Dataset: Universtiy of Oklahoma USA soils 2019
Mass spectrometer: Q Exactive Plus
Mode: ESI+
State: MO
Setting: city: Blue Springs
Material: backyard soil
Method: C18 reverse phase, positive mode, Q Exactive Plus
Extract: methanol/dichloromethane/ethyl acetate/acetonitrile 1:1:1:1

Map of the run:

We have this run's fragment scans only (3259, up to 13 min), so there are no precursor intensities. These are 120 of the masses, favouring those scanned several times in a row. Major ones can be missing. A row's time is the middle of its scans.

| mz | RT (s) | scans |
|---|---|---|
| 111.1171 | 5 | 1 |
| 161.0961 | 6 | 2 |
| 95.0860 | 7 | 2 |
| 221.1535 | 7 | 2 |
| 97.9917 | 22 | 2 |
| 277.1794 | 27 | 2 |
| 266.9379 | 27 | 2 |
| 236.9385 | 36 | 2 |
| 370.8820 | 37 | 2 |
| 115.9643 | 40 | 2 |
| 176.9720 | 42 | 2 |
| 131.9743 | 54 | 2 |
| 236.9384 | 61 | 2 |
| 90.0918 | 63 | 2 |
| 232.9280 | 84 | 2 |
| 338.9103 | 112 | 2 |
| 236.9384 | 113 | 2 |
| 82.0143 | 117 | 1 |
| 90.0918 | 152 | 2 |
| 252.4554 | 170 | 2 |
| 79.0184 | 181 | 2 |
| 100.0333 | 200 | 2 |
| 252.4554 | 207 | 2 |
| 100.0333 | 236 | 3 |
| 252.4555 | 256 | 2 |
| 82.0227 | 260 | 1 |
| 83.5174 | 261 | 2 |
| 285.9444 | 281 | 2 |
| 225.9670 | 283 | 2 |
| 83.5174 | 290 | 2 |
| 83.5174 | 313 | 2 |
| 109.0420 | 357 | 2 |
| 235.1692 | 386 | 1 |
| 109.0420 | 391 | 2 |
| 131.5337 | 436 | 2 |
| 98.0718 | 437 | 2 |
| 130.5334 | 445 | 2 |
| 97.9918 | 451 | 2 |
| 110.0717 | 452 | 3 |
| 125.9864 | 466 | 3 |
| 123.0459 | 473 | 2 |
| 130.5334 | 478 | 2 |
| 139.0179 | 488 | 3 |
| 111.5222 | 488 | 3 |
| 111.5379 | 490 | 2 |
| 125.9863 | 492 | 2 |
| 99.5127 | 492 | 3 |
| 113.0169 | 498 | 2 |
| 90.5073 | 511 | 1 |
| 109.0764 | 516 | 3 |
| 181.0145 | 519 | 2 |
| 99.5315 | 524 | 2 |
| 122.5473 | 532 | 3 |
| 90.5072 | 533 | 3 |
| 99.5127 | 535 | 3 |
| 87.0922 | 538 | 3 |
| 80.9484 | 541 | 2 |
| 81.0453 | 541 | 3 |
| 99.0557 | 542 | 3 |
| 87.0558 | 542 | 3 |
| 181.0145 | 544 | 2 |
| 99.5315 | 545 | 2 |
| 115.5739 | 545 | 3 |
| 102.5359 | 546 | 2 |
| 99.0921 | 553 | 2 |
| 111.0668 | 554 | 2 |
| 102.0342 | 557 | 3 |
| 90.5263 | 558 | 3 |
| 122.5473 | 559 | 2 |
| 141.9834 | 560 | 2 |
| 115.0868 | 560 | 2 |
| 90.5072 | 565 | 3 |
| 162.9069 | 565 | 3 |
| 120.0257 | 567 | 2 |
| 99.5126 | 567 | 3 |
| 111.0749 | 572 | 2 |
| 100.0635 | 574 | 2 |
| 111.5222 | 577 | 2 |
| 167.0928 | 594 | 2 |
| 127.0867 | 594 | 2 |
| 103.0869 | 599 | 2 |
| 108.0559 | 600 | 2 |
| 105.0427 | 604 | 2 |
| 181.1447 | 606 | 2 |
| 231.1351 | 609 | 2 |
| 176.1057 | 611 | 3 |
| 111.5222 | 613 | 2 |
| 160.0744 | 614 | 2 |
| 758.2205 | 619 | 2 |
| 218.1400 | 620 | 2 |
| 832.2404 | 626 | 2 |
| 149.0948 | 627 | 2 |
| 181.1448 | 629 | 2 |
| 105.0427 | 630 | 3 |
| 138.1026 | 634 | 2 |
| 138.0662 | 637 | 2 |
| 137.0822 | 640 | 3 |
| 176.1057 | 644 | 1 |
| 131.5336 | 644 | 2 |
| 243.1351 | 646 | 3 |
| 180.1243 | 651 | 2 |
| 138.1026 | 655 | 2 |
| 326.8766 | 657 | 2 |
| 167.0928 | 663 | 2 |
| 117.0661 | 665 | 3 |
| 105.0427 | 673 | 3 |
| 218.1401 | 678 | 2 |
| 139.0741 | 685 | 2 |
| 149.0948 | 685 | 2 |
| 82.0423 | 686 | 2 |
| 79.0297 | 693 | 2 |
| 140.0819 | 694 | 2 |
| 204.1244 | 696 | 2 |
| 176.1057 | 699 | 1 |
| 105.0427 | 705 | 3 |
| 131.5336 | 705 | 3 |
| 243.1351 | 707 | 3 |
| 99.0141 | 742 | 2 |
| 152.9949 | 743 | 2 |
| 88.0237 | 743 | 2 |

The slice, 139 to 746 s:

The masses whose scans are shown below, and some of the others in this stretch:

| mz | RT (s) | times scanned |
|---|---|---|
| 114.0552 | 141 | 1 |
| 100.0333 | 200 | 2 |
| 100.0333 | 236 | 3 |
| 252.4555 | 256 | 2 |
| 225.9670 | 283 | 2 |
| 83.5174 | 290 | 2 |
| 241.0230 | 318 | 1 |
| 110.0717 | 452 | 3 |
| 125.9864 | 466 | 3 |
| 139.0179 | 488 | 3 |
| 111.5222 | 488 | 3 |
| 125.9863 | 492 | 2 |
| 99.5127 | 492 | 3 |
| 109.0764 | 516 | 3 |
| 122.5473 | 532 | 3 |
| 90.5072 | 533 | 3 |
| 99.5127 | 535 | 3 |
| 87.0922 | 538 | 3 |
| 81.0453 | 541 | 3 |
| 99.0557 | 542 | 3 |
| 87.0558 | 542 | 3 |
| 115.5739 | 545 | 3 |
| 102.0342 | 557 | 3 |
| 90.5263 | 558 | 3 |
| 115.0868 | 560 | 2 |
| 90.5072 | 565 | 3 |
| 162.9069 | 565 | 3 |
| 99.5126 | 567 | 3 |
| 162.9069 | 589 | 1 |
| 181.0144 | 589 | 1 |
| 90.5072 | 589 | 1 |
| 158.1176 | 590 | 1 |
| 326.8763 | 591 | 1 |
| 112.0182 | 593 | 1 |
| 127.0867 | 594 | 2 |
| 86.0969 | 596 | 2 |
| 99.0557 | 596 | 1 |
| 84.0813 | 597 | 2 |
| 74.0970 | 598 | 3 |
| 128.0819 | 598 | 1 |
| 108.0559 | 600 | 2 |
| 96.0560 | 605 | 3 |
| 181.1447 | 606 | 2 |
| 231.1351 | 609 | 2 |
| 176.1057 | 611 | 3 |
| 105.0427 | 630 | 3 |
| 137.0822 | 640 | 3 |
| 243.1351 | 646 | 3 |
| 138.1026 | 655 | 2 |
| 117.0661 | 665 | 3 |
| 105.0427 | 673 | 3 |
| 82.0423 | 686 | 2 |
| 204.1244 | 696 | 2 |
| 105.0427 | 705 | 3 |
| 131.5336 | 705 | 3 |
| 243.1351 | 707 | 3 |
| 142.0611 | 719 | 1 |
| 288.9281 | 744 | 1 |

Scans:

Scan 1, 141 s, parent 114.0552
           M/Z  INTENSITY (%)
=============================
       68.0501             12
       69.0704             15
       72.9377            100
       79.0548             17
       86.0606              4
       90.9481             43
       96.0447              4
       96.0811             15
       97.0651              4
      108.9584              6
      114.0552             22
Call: Ion C5H8NO2+, likely [M+H]+ of C5H7NO2; structure open.

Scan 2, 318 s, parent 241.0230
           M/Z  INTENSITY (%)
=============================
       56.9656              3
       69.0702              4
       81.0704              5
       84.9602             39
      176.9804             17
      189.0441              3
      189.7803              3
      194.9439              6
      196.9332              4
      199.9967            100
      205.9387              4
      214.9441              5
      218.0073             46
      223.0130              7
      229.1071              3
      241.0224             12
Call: Likely calcium adduct ion: CaC6H12NO5Na+. Estimated probability 0.55.

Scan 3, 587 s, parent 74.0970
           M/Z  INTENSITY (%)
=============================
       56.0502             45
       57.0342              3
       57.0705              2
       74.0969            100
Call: Ion formula probably C4H12N+.

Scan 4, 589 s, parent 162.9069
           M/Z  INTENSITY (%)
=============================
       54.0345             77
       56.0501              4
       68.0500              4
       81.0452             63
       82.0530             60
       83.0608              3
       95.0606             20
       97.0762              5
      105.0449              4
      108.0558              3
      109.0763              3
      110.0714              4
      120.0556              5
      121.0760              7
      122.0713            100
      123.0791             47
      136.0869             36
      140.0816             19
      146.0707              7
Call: Unassigned.

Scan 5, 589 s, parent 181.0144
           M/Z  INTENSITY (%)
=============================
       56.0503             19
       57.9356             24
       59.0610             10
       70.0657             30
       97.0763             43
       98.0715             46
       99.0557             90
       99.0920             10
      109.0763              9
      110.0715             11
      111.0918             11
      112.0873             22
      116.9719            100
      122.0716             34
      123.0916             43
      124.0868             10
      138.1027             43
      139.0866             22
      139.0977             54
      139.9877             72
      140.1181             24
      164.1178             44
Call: Reads as inorganic or metal-containing ion. This scan alone may not settle the call. Estimated probability 0.78.

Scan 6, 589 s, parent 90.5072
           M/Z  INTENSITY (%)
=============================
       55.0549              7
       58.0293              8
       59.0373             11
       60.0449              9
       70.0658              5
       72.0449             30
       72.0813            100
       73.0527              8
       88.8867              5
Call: Not annotated.

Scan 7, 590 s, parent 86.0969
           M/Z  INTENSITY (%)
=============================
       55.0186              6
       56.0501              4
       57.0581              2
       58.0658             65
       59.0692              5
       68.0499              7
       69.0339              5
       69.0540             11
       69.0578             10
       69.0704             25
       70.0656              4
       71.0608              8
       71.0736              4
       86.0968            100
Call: Ion C5H12N+, likely [M+H]+ of C5H11N; structure open. Estimated probability 0.78.
Peaks: 56.0501: C3H6N+ (loss of C2H6); 58.0658: C3H8N+ (loss of C2H4); 69.0704: C5H9+ (loss of NH3); 70.0656: C4H8N+ (loss of CH4); 86.0968: C5H12N+ precursor

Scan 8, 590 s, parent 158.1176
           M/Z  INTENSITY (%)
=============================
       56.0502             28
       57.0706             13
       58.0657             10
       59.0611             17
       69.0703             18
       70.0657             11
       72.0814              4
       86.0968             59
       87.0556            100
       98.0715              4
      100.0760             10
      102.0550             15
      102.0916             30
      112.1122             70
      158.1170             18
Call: Ion C8H16NO2+, likely [M+H]+ of C8H15NO2; structure open. Estimated probability 0.84.
Chance of each structure for C8H15NO2 [M+H]+: 2-(ethenylamino)-4-methylpentanoic acid, C=CNC(CC(C)C)C(=O)O: 0.12; 2-methyl-4-(2-methylpropyl)-1,3-oxazolidin-5-one, CC(C)CC1NC(C)OC1=O: 0.04; not listed: 0.84
Peaks: 56.0502: C3H6N+; 57.0706: C4H9+; 58.0657: C3H8N+; 69.0703: C5H9+ (loss of C3H7NO2); 70.0657: C4H8N+ (loss of C4H8O2); 86.0968: C5H12N+ (loss of C3H4O2); 100.0760: C5H10NO+ (loss of C3H6O); 102.0550: C4H8NO2+ (loss of C4H8); 102.0916: C5H12NO+ (loss of C3H4O); 112.1122: C7H14N+ (loss of CH2O2); 158.1170: C8H16NO2+ precursor

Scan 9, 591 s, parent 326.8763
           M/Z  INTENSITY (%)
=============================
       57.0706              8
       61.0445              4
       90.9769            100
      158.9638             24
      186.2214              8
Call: Likely salt cluster ion: C2H6O6Cl2Na4K+. Estimated probability 0.97.

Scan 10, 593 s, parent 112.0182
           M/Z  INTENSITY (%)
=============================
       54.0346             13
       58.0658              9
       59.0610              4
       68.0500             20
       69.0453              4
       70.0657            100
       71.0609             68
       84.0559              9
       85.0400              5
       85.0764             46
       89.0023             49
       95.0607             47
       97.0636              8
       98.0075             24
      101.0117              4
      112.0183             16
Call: No confident match or formula.

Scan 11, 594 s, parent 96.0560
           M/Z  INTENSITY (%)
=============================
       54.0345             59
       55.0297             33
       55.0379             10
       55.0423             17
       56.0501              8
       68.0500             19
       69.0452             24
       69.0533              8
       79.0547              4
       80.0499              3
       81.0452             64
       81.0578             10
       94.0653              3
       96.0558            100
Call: Ion formula probably C4H6N3+. Estimated probability 0.70.
Chance of each structure for C4H5N3 [M+H]+: 2-aminopyrimidine, Nc1ncccn1: 0.14; not listed: 0.86
Peaks: 54.0345: C3H4N+ (loss of CH2N2); 55.0297: C2H3N2+ (loss of C2H3N); 56.0501: C3H6N+ (loss of CN2); 69.0452: C3H5N2+ (loss of HCN); 96.0558: C4H6N3+ precursor

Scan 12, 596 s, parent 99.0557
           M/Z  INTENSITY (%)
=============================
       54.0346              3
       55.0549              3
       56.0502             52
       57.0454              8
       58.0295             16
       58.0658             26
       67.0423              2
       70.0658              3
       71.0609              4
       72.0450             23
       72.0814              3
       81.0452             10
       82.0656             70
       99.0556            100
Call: Ion C4H7N2O+, likely [M+H]+ of C4H6N2O; structure open. Estimated probability 0.87.
Peaks: 56.0502: C3H6N+ (loss of HNCO); 57.0454: C2H5N2+ (loss of C2H2O); 58.0295: C2H4NO+ (loss of C2H3N); 71.0609: C3H7N2+ (loss of CO); 72.0450: C3H6NO+ (loss of HCN); 81.0452: C4H5N2+ (loss of H2O); 99.0556: C4H7N2O+ precursor

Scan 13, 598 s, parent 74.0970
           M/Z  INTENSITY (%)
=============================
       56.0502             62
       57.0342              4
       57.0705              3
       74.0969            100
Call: Ion formula probably C4H12N+.

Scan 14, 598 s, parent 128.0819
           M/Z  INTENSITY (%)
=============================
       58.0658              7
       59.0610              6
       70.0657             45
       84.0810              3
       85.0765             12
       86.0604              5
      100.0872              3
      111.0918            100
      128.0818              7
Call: Ion formula probably C5H10N3O+. Much of the strong signal is not assigned to this ion.

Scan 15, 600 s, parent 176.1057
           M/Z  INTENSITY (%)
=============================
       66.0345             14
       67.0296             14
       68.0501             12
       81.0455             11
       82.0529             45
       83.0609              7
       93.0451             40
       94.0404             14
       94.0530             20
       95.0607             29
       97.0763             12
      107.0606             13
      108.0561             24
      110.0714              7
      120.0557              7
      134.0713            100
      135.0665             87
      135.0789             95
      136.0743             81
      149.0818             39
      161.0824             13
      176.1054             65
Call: By mass alone: 161.0824 C8H9N4+, 134.0713 C7H8N3+, 120.0557 C6H6N3+, 110.0714 C5H8N3+, 107.0606 C6H7N2+, 68.0501 C4H6N+, 66.0345 C4H4N+.

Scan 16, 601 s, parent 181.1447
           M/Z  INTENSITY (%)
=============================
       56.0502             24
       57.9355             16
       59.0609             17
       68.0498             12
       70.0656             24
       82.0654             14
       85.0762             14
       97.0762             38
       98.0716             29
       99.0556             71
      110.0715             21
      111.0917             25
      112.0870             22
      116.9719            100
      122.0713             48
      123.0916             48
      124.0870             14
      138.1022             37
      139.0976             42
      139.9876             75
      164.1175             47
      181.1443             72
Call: Ion formula probably C9H17N4+. Estimated probability 0.68.
Peaks: 56.0502: C3H6N+; 59.0609: C2H7N2+; 68.0498: C4H6N+; 70.0656: C4H8N+; 82.0654: C5H8N+ (loss of C4H9N3); 85.0762: C4H9N2+ (loss of C5H8N2); 97.0762: C5H9N2+ (loss of C4H8N2); 98.0716: C4H8N3+ (loss of C5H9N); 110.0715: C5H8N3+ (loss of C4H9N); 111.0917: C6H11N2+ (loss of C3H6N2); 112.0870: C5H10N3+ (loss of C4H7N); 122.0713: C6H8N3+ (loss of C3H9N); 123.0916: C7H11N2+ (loss of C2H6N2); 124.0870: C6H10N3+ (loss of C3H7N); 138.1022: C7H12N3+ (loss of C2H5N); 139.0976: C6H11N4+ (loss of C3H6); 164.1175: C9H14N3+ (loss of NH3); 181.1443: C9H17N4+ precursor

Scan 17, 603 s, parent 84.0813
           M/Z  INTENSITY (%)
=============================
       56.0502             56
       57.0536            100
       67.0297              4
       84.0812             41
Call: Ion C5H10N+, likely [M+H]+ of C5H9N; structure open.

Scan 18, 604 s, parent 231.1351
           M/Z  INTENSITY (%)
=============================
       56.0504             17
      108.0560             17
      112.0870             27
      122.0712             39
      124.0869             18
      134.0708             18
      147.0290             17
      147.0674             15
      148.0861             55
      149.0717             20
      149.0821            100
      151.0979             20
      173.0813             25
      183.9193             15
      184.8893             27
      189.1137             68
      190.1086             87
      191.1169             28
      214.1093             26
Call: Ranked ion formulas (unconfirmed): C11H15N6+, score 0.70. Assuming C11H15N6+: assigned product ions: 214.1093 C11H12N5+, 190.1086 C9H12N5+, 189.1137 C10H13N4+, 151.0979 C7H11N4+, 149.0821 C7H9N4+, 147.0674 C7H7N4+, 134.0708 C7H8N3+, 124.0869 C6H10N3+, 122.0712 C6H8N3+, 112.0870 C5H10N3+, 108.0560 C5H6N3+, 56.0504 C3H6N+. Mass differences fit NH3 to 214.1093.

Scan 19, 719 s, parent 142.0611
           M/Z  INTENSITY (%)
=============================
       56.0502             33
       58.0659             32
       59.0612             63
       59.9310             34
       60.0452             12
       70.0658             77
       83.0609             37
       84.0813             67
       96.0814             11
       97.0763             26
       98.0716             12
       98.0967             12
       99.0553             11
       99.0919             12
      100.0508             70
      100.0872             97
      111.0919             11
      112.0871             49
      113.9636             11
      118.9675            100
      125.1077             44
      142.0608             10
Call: Ion C5H8N3O2+, likely [M+H]+ of C5H7N3O2; structure open.

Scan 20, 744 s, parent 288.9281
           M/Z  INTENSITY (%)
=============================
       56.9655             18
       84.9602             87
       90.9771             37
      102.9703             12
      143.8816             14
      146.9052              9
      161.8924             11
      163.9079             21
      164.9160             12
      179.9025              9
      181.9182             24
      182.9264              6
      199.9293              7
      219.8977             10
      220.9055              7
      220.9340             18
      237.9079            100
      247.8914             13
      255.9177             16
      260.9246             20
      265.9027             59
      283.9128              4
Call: Reads as inorganic or metal-containing ion. Estimated probability 0.65.

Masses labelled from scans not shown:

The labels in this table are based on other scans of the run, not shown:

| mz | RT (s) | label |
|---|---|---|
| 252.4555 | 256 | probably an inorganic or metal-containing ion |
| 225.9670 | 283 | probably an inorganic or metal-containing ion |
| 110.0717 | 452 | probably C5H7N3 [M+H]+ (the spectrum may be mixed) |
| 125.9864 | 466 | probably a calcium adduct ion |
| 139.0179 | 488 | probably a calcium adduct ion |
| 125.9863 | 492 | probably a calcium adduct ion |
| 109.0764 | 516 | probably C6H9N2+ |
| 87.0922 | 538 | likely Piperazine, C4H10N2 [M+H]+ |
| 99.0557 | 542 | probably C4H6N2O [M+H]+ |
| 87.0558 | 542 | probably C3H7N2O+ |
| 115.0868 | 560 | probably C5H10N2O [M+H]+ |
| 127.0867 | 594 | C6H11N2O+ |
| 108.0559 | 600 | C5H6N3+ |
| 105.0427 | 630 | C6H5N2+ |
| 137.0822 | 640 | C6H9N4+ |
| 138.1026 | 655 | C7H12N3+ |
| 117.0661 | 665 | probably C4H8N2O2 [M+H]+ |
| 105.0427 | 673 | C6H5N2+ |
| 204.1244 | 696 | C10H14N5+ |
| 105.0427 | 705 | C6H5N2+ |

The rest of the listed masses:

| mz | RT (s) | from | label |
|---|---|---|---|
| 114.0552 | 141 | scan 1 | probably C5H7NO2 [M+H]+ |
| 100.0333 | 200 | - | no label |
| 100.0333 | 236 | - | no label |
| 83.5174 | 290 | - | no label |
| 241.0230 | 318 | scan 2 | probably a calcium adduct ion |
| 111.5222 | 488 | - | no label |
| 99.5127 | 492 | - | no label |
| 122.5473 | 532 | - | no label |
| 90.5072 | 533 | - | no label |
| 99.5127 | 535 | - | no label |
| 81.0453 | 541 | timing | probably [M+H-H2O]+ of the molecule that gives 99.0557 (C4H6N2O) |
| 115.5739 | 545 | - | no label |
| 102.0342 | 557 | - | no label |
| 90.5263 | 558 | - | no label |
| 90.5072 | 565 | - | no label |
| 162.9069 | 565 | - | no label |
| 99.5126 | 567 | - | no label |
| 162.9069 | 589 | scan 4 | no label |
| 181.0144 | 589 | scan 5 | probably an inorganic or metal-containing ion |
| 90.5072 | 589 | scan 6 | no label |
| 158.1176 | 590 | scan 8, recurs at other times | probably C8H15NO2 [M+H]+ (perhaps background, or a peak's tail) |
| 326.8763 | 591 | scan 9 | probably a salt cluster ion |
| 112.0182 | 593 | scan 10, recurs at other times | no label (perhaps background, or a peak's tail) |
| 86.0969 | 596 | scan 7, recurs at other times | probably C5H11N [M+H]+ (perhaps background, or a peak's tail) |
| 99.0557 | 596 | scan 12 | probably C4H6N2O [M+H]+ |
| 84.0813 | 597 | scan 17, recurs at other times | probably C5H9N [M+H]+ (perhaps background, or a peak's tail) |
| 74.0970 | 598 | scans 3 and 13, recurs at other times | tentatively C4H12N+ (perhaps background, or a peak's tail) |
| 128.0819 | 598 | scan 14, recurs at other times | tentatively C5H10N3O+ (the spectrum may be mixed) (perhaps background, or a peak's tail) |
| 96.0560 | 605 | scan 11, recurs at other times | tentatively C4H6N3+ (perhaps background, or a peak's tail) |
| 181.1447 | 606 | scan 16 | tentatively C9H17N4+ |
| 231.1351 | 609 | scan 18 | no label |
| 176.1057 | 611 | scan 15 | no label |
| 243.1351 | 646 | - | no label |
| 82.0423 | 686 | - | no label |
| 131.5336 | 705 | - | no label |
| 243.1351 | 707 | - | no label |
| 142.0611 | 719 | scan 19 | probably C5H7N3O2 [M+H]+ |
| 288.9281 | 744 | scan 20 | probably an inorganic or metal-containing ion |

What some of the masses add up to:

- At 542 s, 2 masses probably come from one molecule, C4H6N2O: 99.0557 [M+H]+ and 81.0453 [M+H-H2O]+.